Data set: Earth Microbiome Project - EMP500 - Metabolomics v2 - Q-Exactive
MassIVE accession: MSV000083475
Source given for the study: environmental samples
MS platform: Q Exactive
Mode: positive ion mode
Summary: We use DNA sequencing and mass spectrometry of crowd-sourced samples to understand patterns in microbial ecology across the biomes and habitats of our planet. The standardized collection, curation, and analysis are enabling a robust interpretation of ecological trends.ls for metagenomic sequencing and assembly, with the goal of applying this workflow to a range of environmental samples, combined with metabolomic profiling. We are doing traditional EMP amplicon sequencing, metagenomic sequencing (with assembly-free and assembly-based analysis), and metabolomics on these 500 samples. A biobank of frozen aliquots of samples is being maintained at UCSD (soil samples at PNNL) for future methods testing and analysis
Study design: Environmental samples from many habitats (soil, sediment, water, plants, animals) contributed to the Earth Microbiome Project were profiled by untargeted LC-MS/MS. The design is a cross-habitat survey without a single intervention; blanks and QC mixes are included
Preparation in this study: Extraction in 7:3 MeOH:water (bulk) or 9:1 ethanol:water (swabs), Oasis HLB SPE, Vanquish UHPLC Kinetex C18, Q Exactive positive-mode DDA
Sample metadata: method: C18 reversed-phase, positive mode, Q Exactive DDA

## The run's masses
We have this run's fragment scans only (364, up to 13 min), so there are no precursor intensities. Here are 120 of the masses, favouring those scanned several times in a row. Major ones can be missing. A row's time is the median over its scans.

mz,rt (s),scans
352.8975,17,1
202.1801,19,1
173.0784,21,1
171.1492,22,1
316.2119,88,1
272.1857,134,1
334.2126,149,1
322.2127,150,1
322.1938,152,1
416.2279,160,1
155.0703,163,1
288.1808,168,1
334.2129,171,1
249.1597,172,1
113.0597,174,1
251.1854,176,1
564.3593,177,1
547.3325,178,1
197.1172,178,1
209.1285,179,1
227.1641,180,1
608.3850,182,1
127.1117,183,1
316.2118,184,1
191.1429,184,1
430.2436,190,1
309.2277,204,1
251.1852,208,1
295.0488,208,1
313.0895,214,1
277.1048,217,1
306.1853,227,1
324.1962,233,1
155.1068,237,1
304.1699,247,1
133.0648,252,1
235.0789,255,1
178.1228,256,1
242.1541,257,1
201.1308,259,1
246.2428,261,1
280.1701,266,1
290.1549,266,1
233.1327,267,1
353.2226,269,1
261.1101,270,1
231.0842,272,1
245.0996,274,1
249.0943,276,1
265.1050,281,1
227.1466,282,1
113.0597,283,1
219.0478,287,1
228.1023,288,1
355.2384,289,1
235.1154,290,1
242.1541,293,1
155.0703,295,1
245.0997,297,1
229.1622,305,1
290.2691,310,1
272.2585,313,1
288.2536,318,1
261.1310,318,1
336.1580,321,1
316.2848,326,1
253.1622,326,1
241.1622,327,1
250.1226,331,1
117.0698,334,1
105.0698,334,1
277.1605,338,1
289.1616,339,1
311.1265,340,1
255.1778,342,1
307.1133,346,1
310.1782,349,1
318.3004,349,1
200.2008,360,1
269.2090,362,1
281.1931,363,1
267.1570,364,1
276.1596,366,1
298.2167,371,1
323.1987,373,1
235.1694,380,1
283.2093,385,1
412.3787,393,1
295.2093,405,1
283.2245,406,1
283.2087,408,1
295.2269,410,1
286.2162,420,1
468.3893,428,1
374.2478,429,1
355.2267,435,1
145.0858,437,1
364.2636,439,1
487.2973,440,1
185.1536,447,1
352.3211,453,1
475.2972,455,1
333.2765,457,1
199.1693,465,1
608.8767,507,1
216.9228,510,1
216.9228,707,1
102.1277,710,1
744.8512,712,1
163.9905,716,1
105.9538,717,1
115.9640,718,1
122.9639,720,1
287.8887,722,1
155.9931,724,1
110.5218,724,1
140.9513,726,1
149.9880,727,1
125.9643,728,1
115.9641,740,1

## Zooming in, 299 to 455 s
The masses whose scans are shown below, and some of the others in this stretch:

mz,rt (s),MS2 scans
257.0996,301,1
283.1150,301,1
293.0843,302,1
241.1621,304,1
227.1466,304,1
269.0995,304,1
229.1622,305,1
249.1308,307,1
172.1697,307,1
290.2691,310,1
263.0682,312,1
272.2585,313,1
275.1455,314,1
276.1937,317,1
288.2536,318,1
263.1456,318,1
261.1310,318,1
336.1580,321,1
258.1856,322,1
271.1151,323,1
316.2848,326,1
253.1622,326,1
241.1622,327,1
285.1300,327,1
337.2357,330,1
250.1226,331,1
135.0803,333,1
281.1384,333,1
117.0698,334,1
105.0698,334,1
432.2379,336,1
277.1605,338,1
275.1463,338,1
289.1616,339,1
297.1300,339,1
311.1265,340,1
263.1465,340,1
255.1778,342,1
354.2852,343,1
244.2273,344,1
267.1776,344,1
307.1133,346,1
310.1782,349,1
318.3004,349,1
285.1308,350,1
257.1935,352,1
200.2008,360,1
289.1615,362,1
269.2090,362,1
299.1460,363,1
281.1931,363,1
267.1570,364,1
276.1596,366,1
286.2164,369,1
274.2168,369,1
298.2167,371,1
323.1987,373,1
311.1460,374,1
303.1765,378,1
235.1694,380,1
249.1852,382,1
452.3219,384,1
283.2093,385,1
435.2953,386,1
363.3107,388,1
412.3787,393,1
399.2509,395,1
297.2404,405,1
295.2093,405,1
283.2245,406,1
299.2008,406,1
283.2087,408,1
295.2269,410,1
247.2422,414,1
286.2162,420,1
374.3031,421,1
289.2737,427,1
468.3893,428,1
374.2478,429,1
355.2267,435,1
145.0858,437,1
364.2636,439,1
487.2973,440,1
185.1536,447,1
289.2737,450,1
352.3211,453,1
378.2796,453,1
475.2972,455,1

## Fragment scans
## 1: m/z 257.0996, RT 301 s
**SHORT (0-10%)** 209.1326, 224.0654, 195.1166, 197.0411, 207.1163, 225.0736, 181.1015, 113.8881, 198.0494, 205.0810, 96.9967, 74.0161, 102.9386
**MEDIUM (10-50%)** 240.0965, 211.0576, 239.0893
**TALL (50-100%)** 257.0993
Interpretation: Candidate ion formulas, none certain: C16H17OS+, score 0.86; C10H18NaO6+, score 0.14. If C16H17OS+: peaks explained: 239.0893 C16H15S+, 225.0736 C15H13S+, 211.0576 C14H11S+, 209.1326 C16H17+, 207.1163 C16H15+, 197.0411 C13H9S+, 195.1166 C15H15+, 181.1015 C14H13+. Mass differences fit H2O to 239.0893, C2H6O to 211.0576.

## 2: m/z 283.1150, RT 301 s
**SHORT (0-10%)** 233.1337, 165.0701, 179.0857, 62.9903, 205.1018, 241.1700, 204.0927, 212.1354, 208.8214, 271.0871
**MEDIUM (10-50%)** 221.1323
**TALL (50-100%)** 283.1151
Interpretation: Tentative composition C18H19OS+.
Candidates for C18H18OS [M+H]+, with the chance of each:
- 39% O=S1Cc2cc3c(c(-c4ccccc4)c2C1)CCCC3
- 4% O=S1Cc2cc3ccccc3c(C3=CCCCC3)c2C1
- 57% none of these
Assigned peaks:
- 62.9903: CH3OS+
- 165.0701: C13H9+
- 179.0857: C14H11+
- 204.0927: C16H12+•
- 205.1018: C16H13+ (loss of C2H6OS)
- 221.1323: C17H17+ (loss of CH2OS)
- 283.1151: C18H19OS+ precursor

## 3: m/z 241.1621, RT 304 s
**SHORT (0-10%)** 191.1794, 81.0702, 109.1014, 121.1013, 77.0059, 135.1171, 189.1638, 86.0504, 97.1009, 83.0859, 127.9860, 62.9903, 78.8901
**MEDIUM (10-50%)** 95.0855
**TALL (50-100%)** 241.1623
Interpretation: The ion is C14H25OS+.
Assigned peaks:
- 62.9903: CH3OS+
- 77.0059: C2H5OS+
- 81.0702: C6H9+
- 83.0859: C6H11+
- 95.0855: C7H11+
- 97.1009: C7H13+
- 109.1014: C8H13+
- 121.1013: C9H13+
- 135.1171: C10H15+
- 189.1638: C14H21+
- 191.1794: C14H23+ (loss of H2OS)
- 241.1623: C14H25OS+ precursor

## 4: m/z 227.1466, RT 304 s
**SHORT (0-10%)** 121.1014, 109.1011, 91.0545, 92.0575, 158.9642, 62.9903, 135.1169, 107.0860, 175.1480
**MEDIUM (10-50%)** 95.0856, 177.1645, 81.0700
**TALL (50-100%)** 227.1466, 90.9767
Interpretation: The ion is C13H23OS+. This scan alone may not settle the call.

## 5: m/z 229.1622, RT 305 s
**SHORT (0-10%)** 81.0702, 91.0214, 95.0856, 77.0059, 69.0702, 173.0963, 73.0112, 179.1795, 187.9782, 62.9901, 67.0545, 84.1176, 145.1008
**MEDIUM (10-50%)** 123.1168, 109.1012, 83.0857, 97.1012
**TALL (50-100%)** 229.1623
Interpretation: Ion C13H25OS+, likely [M+H]+ of C13H24OS; structure open.
Assigned peaks:
- 62.9901: CH3OS+
- 67.0545: C5H7+
- 69.0702: C5H9+
- 73.0112: C3H5S+
- 77.0059: C2H5OS+
- 81.0702: C6H9+
- 83.0857: C6H11+
- 91.0214: C3H7OS+
- 95.0856: C7H11+
- 97.1012: C7H13+
- 109.1012: C8H13+
- 123.1168: C9H15+
- 179.1795: C13H23+ (loss of H2OS)
- 229.1623: C13H25OS+ precursor

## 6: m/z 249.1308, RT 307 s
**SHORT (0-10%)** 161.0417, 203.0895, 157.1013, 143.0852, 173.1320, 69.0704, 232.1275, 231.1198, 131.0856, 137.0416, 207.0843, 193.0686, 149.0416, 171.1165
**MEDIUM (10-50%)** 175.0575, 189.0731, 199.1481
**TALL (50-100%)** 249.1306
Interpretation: The ion is C15H21OS+.
Assigned peaks:
- 69.0704: C5H9+
- 131.0856: C10H11+
- 137.0416: C8H9S+
- 143.0852: C11H11+
- 149.0416: C9H9S+
- 157.1013: C12H13+ (loss of C3H8OS)
- 161.0417: C10H9S+ (loss of C5H12O)
- 171.1165: C13H15+ (loss of C2H6OS)
- 173.1320: C13H17+ (loss of C2H4OS)
- 175.0575: C11H11S+ (loss of C4H10O)
- 189.0731: C12H13S+ (loss of C3H8O)
- 193.0686: C11H13OS+ (loss of C4H8)
- 199.1481: C15H19+ (loss of H2OS)
- 203.0895: C13H15S+ (loss of C2H6O)
- 207.0843: C12H15OS+ (loss of C3H6)
- 231.1198: C15H19S+ (loss of H2O)
- 232.1275: C15H20S+•
- 249.1306: C15H21OS+ precursor

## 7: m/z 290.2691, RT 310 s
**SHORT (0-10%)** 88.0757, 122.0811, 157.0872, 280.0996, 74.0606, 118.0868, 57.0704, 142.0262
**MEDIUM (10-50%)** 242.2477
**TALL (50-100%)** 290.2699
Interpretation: Ion C16H36NO3+, likely [M+H]+ of C16H35NO3; structure open.
Candidates for C16H35NO3 [M+H]+, with the chance of each:
- 46% N,N-bis(2-hydroxyethyl)dodecan-1-amine oxide, CCCCCCCCCCCC[N+]([O-])(CCO)CCO
- 54% none of these
Assigned peaks:
- 57.0704: C4H9+
- 74.0606: C3H8NO+
- 88.0757: C4H10NO+
- 118.0868: C5H12NO2+
- 122.0811: C4H12NO3+
- 242.2477: C15H32NO+ (loss of CH4O2)
- 290.2699: C16H36NO3+ precursor

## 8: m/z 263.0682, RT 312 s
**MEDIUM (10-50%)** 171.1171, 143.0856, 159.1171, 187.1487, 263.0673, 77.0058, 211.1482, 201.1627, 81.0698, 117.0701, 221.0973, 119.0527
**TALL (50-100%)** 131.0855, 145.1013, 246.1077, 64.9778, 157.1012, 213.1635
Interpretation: Tentative composition C15H12NaO3+. This ion alone may not settle the call.

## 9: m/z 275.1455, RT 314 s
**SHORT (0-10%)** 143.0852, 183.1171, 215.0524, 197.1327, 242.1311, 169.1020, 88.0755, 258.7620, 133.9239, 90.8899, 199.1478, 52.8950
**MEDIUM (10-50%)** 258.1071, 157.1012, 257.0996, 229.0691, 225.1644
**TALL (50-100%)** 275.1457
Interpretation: By mass alone: 157.1012 C12H13+, 143.0852 C11H11+.

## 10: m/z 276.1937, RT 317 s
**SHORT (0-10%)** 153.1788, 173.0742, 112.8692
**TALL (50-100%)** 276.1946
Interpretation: The ion is C15H27NNaO2+. This ion alone may not settle the call.

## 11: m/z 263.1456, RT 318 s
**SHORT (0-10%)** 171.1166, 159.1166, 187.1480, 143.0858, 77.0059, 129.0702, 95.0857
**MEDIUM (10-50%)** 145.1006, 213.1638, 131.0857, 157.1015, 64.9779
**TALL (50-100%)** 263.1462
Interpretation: By mass alone: 171.1166 C13H15+, 159.1166 C12H15+, 157.1015 C12H13+, 143.0858 C11H11+, 131.0857 C10H11+, 129.0702 C10H9+, 95.0857 C7H11+.

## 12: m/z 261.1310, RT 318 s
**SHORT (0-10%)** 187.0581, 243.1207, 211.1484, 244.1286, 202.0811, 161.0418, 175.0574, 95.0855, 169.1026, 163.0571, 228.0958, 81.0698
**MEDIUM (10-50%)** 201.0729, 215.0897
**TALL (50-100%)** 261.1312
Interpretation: Tentative composition C16H21OS+.
Assigned peaks:
- 81.0698: C6H9+
- 95.0855: C7H11+
- 161.0418: C10H9S+
- 163.0571: C10H11S+ (loss of C6H10O)
- 175.0574: C11H11S+ (loss of C5H10O)
- 187.0581: C12H11S+ (loss of C4H10O)
- 201.0729: C13H13S+ (loss of C3H8O)
- 202.0811: C13H14S+•
- 211.1484: C16H19+ (loss of H2OS)
- 215.0897: C14H15S+ (loss of C2H6O)
- 243.1207: C16H19S+ (loss of H2O)
- 244.1286: C16H20S+•
- 261.1312: C16H21OS+ precursor

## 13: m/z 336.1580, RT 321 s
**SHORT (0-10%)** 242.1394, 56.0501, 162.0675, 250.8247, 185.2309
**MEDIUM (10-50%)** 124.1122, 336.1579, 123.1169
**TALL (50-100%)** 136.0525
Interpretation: Tentative composition C15H27ClNO5+.
Candidates for C15H26ClNO5 [M+H]+, with the chance of each:
- 15% CC1(C)CC(OC(=O)CCC(=O)O)CC(C)(C)N1OCCCl (in silico)
- 85% none of these
Assigned peaks:
- 56.0501: C3H6N+
- 123.1169: C9H15+
- 124.1122: C8H14N+
- 136.0525: C5H11ClNO+
- 242.1394: C12H20NO4+ (loss of C3H7ClO)
- 336.1579: C15H27ClNO5+ precursor

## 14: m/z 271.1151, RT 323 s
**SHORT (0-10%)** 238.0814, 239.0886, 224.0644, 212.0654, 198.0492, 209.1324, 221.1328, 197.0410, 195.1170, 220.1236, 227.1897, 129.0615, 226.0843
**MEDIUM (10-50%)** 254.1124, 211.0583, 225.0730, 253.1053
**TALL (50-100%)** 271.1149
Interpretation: Tentative composition C17H19OS+.
Assigned peaks:
- 195.1170: C15H15+ (loss of C2H4OS)
- 209.1324: C16H17+ (loss of CH2OS)
- 211.0583: C14H11S+ (loss of C3H8O)
- 212.0654: C14H12S+•
- 221.1328: C17H17+ (loss of H2OS)
- 225.0730: C15H13S+ (loss of C2H6O)
- 238.0814: C16H14S+•
- 239.0886: C16H15S+ (loss of CH4O)
- 253.1053: C17H17S+ (loss of H2O)
- 254.1124: C17H18S+•
- 271.1149: C17H19OS+ precursor

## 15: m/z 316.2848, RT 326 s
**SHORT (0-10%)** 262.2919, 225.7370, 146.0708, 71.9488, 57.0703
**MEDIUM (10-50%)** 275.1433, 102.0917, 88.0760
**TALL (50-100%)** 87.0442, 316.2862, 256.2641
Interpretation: Tentatively 2-[dodecyl(2-hydroxyethyl)amino]ethyl acetate, CCCCCCCCCCCCN(CCO)CCOC(C)=O or a related isomer (C18H37NO3, [M+H]+).
Candidates for C18H37NO3 [M+H]+, with the chance of each:
- 34% 2-[dodecyl(2-hydroxyethyl)amino]ethyl acetate, CCCCCCCCCCCCN(CCO)CCOC(C)=O
- 66% none of these
Assigned peaks:
- 57.0703: C4H9+
- 87.0442: C4H7O2+
- 88.0760: C4H10NO+
- 102.0917: C5H12NO+
- 256.2641: C16H34NO+ (loss of C2H4O2)
- 316.2862: C18H38NO3+ precursor

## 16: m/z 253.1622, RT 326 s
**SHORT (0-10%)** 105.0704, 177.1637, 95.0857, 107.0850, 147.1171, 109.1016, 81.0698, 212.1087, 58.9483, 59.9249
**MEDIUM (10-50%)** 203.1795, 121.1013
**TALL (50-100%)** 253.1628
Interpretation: Tentative composition C15H25OS+.
Assigned peaks:
- 81.0698: C6H9+
- 95.0857: C7H11+
- 105.0704: C8H9+
- 107.0850: C8H11+
- 109.1016: C8H13+
- 121.1013: C9H13+
- 147.1171: C11H15+
- 177.1637: C13H21+ (loss of C2H4OS)
- 203.1795: C15H23+ (loss of H2OS)
- 253.1628: C15H25OS+ precursor

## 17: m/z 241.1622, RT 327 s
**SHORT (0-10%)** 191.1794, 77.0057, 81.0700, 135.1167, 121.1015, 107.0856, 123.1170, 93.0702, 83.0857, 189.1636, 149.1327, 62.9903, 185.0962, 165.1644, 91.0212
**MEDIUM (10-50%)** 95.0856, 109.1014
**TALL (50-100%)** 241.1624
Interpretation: Ion C14H25OS+, likely [M+H]+ of C14H24OS; structure open.
Assigned peaks:
- 62.9903: CH3OS+
- 77.0057: C2H5OS+
- 81.0700: C6H9+
- 83.0857: C6H11+
- 91.0212: C3H7OS+
- 93.0702: C7H9+
- 95.0856: C7H11+
- 107.0856: C8H11+
- 109.1014: C8H13+
- 121.1015: C9H13+
- 123.1170: C9H15+
- 135.1167: C10H15+
- 149.1327: C11H17+ (loss of C3H8OS)
- 165.1644: C12H21+ (loss of C2H4OS)
- 189.1636: C14H21+
- 191.1794: C14H23+ (loss of H2OS)
- 241.1624: C14H25OS+ precursor

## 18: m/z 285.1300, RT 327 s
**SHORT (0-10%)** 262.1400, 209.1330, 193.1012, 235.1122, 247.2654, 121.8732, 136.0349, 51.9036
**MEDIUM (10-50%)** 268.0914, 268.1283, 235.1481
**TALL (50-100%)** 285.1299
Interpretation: Candidate ion formulas, none certain: C18H21OS+, score 0.20.

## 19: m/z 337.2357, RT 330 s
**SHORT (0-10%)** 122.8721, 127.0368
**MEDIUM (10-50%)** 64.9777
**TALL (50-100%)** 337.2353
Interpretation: Tentative composition C18H34NaO4+. This scan alone may not settle the call.

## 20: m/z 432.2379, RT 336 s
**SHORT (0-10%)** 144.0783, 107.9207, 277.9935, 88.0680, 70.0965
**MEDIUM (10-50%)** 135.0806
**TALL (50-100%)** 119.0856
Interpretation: Tentative composition C24H34NO6+.
Assigned peaks:
- 119.0856: C9H11+
- 135.0806: C9H11O+

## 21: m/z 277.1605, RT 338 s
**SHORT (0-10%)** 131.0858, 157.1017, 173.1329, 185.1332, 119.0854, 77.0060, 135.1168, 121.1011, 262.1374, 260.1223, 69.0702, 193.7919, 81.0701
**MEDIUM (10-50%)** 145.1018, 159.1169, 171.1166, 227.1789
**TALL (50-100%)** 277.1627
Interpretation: By mass alone: 173.1329 C13H17+, 171.1166 C13H15+, 159.1169 C12H15+, 157.1017 C12H13+, 145.1018 C11H13+, 135.1168 C10H15+, 131.0858 C10H11+, 121.1011 C9H13+, 119.0854 C9H11+, 81.0701 C6H9+, 69.0702 C5H9+.

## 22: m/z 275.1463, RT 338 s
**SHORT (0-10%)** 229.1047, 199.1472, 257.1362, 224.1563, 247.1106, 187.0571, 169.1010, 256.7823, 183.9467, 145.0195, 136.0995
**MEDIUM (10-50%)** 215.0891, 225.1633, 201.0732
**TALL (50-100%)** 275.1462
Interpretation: Candidate ion formulas, none certain: C17H23OS+, score 0.48. Mass differences fit H2O to 257.1362, C2H6O to 229.1047. By mass alone: 169.1010 C13H13+.

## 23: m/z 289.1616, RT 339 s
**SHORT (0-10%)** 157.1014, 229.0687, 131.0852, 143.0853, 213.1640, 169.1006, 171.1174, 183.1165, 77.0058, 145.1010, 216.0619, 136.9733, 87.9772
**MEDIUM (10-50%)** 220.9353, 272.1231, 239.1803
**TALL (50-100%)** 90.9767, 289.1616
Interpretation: By mass alone: 157.1014 C12H13+, 143.0853 C11H11+, 131.0852 C10H11+.

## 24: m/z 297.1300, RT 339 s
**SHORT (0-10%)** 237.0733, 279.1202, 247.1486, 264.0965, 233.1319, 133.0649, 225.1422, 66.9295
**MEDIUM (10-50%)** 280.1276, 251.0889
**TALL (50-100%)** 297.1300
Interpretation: Candidate ion formulas, none certain: C19H21OS+, score 0.77. If C19H21OS+: fragments: 279.1202 C19H19S+, 251.0889 C17H15S+, 247.1486 C19H19+, 237.0733 C16H13S+, 233.1319 C18H17+, 133.0649 C9H9O+. Mass differences fit H2O to 279.1202, C2H6O to 251.0889.

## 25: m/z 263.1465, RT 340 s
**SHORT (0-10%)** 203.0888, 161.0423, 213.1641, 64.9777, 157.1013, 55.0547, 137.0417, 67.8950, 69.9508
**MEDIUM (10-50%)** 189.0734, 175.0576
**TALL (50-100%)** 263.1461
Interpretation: Tentative composition C16H23OS+.
Assigned peaks:
- 55.0547: C4H7+
- 137.0417: C8H9S+
- 157.1013: C12H13+
- 161.0423: C10H9S+
- 175.0576: C11H11S+ (loss of C5H12O)
- 189.0734: C12H13S+ (loss of C4H10O)
- 203.0888: C13H15S+ (loss of C3H8O)
- 213.1641: C16H21+ (loss of H2OS)
- 263.1461: C16H23OS+ precursor

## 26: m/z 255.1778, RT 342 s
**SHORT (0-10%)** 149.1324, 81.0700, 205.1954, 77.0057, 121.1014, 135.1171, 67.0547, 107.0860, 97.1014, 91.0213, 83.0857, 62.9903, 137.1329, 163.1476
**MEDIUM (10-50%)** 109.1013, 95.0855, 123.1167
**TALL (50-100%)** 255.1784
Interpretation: Tentative composition C15H27OS+.
Assigned peaks:
- 62.9903: CH3OS+
- 67.0547: C5H7+
- 77.0057: C2H5OS+
- 81.0700: C6H9+
- 83.0857: C6H11+
- 91.0213: C3H7OS+
- 95.0855: C7H11+
- 97.1014: C7H13+
- 107.0860: C8H11+
- 109.1013: C8H13+
- 121.1014: C9H13+
- 123.1167: C9H15+
- 135.1171: C10H15+
- 137.1329: C10H17+
- 149.1324: C11H17+
- 163.1476: C12H19+ (loss of C3H8OS)
- 205.1954: C15H25+ (loss of H2OS)
- 255.1784: C15H27OS+ precursor

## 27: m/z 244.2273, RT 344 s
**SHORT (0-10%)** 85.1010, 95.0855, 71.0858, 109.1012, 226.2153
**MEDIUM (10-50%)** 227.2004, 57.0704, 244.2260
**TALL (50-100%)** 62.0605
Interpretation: C14H29NO2, seen as [M+H]+. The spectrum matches N-lauroylethanolamine, CCCCCCCCCCCC(=O)NCCO (MSI level 2). Shorthand NAE 12:0. The spectrum does not place double bonds or branches.
Assigned peaks:
- 57.0704: C4H9+
- 62.0605: C2H8NO+
- 71.0858: C5H11+
- 95.0855: C7H11+
- 109.1012: C8H13+
- 227.2004: C14H27O2+ (loss of NH3)
- 244.2260: C14H30NO2+ precursor

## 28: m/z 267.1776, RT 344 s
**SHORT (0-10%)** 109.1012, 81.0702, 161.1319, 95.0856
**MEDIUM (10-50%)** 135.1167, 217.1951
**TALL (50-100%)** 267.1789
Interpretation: Tentative composition C16H27OS+.
Candidates for C16H26OS [M+H]+, with the chance of each:
- 7% CC1(C)CCCC2(C)C1CCC1(C)OC(=S)CC12
- 3% 1-ethenyl-4-(4-ethenylcyclohexyl)sulfinylcyclohexane, C=CC1CCC(S(=O)C2CCC(C=C)CC2)CC1
- 90% none of these
Assigned peaks:
- 81.0702: C6H9+
- 95.0856: C7H11+
- 109.1012: C8H13+
- 135.1167: C10H15+
- 161.1319: C12H17+
- 217.1951: C16H25+ (loss of H2OS)
- 267.1789: C16H27OS+ precursor

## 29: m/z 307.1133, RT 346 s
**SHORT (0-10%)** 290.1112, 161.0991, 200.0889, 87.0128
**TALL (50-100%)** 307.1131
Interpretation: Tentative composition C18H20NaOS+. This ion alone may not settle the call.

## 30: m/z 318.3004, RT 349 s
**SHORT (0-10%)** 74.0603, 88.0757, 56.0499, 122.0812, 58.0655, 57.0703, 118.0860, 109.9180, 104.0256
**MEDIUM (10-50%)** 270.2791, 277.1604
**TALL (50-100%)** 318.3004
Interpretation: Tentatively N,N-bis(2-hydroxyethyl)tetradecan-1-amine oxide, CCCCCCCCCCCCCC[N+]([O-])(CCO)CCO or a related isomer (C18H39NO3, [M+H]+). Class: Organonitrogen compounds.
Assigned peaks:
- 56.0499: C3H6N+
- 57.0703: C4H9+
- 58.0655: C3H8N+
- 74.0603: C3H8NO+
- 88.0757: C4H10NO+
- 118.0860: C5H12NO2+
- 122.0812: C4H12NO3+
- 270.2791: C17H36NO+ (loss of CH4O2)
- 318.3004: C18H40NO3+ precursor

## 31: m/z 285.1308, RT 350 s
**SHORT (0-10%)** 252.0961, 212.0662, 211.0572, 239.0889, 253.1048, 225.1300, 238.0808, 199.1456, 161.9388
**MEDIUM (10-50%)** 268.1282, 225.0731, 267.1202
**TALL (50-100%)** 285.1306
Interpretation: Ion C18H21OS+, likely [M+H]+ of C18H20OS; structure open.
Assigned peaks:
- 211.0572: C14H11S+ (loss of C4H10O)
- 212.0662: C14H12S+•
- 225.0731: C15H13S+ (loss of C3H8O)
- 238.0808: C16H14S+•
- 239.0889: C16H15S+ (loss of C2H6O)
- 252.0961: C17H16S+•
- 253.1048: C17H17S+ (loss of CH4O)
- 267.1202: C18H19S+ (loss of H2O)
- 268.1282: C18H20S+•
- 285.1306: C18H21OS+ precursor

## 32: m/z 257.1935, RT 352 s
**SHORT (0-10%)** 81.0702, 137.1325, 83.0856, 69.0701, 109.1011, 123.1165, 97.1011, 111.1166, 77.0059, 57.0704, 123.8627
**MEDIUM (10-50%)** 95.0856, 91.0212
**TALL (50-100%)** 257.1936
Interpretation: The ion is best explained as C15H29OS+.
Assigned peaks:
- 57.0704: C4H9+
- 69.0701: C5H9+
- 77.0059: C2H5OS+
- 81.0702: C6H9+
- 83.0856: C6H11+
- 91.0212: C3H7OS+
- 95.0856: C7H11+
- 97.1011: C7H13+
- 109.1011: C8H13+
- 111.1166: C8H15+
- 123.1165: C9H15+
- 137.1325: C10H17+
- 257.1936: C15H29OS+ precursor

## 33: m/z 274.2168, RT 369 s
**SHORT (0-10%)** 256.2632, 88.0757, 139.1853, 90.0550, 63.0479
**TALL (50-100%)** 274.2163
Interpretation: Tentative composition C18H28NO+. This ion alone may not settle the call.

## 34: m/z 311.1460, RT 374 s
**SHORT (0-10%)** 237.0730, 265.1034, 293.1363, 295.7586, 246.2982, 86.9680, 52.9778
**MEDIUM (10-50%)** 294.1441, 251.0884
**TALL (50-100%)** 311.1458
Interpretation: Candidate ion formulas, none certain: C20H23OS+, score 0.08. Mass differences fit H2O to 293.1363, C2H6O to 265.1034.

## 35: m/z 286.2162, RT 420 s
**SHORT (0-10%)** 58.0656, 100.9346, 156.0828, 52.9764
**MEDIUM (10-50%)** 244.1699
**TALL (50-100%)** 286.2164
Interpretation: Tentative composition C19H28NO+.
Candidates for C19H29NO2 [M+H-H2O]+, with the chance of each:
- 20% Nexeridine, CC(=O)OC1(C(C)CN(C)C)CCCCC1c1ccccc1
- 80% none of these
Assigned peaks:
- 58.0656: C3H8N+
- 244.1699: C16H22NO+ (loss of C3H6)
- 286.2164: C19H28NO+ precursor

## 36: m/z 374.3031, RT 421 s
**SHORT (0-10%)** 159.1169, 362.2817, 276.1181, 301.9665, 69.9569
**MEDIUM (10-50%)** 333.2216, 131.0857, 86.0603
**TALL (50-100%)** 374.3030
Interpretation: The ion is C22H41NNaO2+. This ion alone may not settle the call.

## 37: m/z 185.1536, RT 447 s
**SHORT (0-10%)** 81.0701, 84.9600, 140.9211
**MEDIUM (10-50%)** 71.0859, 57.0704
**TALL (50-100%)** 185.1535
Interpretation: Ion C11H21O2+, likely [M+H]+ of C11H20O2; structure open.
Candidates for C11H20O2 [M+H]+, with the chance of each:
- 33% 2-Ethylhexyl acrylate, C=CC(=O)OCC(CC)CCCC
- 67% none of these
Assigned peaks:
- 57.0704: C4H9+
- 71.0859: C5H11+
- 81.0701: C6H9+
- 185.1535: C11H21O2+ precursor

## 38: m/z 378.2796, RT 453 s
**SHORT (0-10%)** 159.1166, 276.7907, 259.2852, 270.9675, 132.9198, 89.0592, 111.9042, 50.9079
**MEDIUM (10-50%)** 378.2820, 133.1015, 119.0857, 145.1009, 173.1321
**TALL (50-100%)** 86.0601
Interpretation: Tentative composition C26H36NO+.
Candidates for C26H35NO [M+H]+, with the chance of each:
- 14% CC1C=C(c2ccccc2)C2(C)CCC3C(CCC4N(C)C(=O)CCC34C)C12
- 12% CC1CC2N(C)C(=O)CCC2(C)C2CCC3(C)C(c4ccccc4)=CCC3C12
- 9% CN1C(=O)CCC2(C)C3CCC4(C)C(=Cc5ccccc5)CCC4C3CCC12
- 5% Cc1cc(C)cc(CN2CCCC3(CC(c4cc(C)cc(C)c4C)CO3)C2)c1
- 4% Cc1cc(C)c(C)c(C2COC3(CCCN(Cc4ccc(C)c(C)c4)C3)C2)c1
- 56% none of these
Assigned peaks:
- 86.0601: C4H8NO+
- 119.0857: C9H11+
- 133.1015: C10H13+
- 145.1009: C11H13+
- 159.1166: C12H15+
- 173.1321: C13H17+
- 378.2820: C26H36NO+ precursor

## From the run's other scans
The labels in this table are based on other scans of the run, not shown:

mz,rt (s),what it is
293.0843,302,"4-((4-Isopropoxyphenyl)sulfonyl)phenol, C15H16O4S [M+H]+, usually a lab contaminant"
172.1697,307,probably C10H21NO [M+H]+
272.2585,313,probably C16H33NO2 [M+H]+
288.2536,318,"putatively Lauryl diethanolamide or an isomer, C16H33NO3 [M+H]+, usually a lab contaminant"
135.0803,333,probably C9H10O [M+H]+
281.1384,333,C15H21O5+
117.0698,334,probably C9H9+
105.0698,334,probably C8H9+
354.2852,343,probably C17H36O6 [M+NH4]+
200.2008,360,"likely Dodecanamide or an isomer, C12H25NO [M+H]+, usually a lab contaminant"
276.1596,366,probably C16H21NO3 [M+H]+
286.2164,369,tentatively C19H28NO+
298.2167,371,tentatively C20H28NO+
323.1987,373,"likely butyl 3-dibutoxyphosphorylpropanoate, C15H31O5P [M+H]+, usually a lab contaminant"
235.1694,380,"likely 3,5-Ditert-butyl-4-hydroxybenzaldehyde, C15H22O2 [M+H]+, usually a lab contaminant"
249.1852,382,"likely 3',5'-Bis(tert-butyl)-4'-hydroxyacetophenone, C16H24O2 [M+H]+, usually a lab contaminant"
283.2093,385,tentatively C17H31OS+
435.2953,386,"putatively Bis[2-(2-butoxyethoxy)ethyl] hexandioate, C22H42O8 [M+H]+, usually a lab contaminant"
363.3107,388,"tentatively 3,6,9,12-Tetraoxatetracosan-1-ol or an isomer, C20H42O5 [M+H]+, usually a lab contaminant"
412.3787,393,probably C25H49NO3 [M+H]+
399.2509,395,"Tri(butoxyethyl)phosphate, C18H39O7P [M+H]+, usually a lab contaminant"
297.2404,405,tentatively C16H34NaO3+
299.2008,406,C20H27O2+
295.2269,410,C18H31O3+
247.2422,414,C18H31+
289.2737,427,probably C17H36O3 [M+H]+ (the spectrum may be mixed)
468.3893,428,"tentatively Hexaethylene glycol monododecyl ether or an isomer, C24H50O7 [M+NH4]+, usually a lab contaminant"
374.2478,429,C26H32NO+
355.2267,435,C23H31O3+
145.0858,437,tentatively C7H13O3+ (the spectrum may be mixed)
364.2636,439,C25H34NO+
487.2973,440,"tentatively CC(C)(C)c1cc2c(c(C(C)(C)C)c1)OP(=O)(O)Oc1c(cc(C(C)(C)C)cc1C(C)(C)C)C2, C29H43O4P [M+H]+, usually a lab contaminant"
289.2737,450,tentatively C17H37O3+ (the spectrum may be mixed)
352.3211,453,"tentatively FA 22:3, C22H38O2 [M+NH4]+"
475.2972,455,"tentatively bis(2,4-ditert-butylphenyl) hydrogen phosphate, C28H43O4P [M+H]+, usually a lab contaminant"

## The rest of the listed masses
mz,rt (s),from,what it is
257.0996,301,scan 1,no label
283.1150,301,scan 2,tentatively C18H19OS+
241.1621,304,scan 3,C14H25OS+
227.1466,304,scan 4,probably C13H23OS+
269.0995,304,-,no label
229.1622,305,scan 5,probably C13H24OS [M+H]+
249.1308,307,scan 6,C15H21OS+
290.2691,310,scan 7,probably C16H35NO3 [M+H]+
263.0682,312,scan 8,tentatively C15H12NaO3+
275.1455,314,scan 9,no label
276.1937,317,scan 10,probably C15H27NNaO2+
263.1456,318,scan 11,no label
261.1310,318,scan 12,tentatively C16H21OS+
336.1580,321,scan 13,tentatively C15H27ClNO5+
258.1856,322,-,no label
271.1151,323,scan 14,tentatively C17H19OS+
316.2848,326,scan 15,"tentatively 2-[dodecyl(2-hydroxyethyl)amino]ethyl acetate or an isomer, C18H37NO3 [M+H]+, usually a lab contaminant"
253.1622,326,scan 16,tentatively C15H25OS+
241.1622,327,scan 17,probably C14H24OS [M+H]+
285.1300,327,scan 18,no label
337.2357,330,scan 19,tentatively C18H34NaO4+
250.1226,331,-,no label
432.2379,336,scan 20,tentatively C24H34NO6+
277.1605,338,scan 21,no label
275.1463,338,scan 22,no label
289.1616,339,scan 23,no label
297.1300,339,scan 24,no label
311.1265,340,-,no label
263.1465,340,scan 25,tentatively C16H23OS+
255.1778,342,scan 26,tentatively C15H27OS+
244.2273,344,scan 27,"putatively N-lauroylethanolamine or an isomer, C14H29NO2 [M+H]+"
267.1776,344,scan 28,tentatively C16H27OS+
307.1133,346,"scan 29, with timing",probably [M+Na]+ of the molecule that gives 285.1308 (C18H20OS)
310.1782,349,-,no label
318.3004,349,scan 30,"tentatively N,N-bis(2-hydroxyethyl)tetradecan-1-amine oxide or an isomer, C18H39NO3 [M+H]+, usually a lab contaminant"
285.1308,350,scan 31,probably C18H20OS [M+H]+
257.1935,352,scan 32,C15H29OS+
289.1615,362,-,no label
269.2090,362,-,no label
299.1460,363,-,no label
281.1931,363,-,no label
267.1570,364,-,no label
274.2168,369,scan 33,tentatively C18H28NO+
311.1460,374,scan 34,no label
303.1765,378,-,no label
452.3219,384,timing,"probably [M+NH4]+ of the molecule that gives 435.2953 (putatively Bis[2-(2-butoxyethoxy)ethyl] hexandioate), usually a lab contaminant"
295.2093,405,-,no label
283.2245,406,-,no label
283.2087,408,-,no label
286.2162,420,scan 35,tentatively C19H28NO+
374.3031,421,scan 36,probably C22H41NNaO2+
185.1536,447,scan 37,probably C11H20O2 [M+H]+
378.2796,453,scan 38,tentatively C26H36NO+

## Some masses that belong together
- At 350 s, 2 masses probably come from one molecule, C18H20OS: 285.1308 [M+H]+ and 307.1133 [M+Na]+.
- At 386 s, 2 masses probably come from one molecule, putatively Bis[2-(2-butoxyethoxy)ethyl] hexandioate (C22H42O8), usually a lab contaminant: 435.2953 [M+H]+ and 452.3219 [M+NH4]+.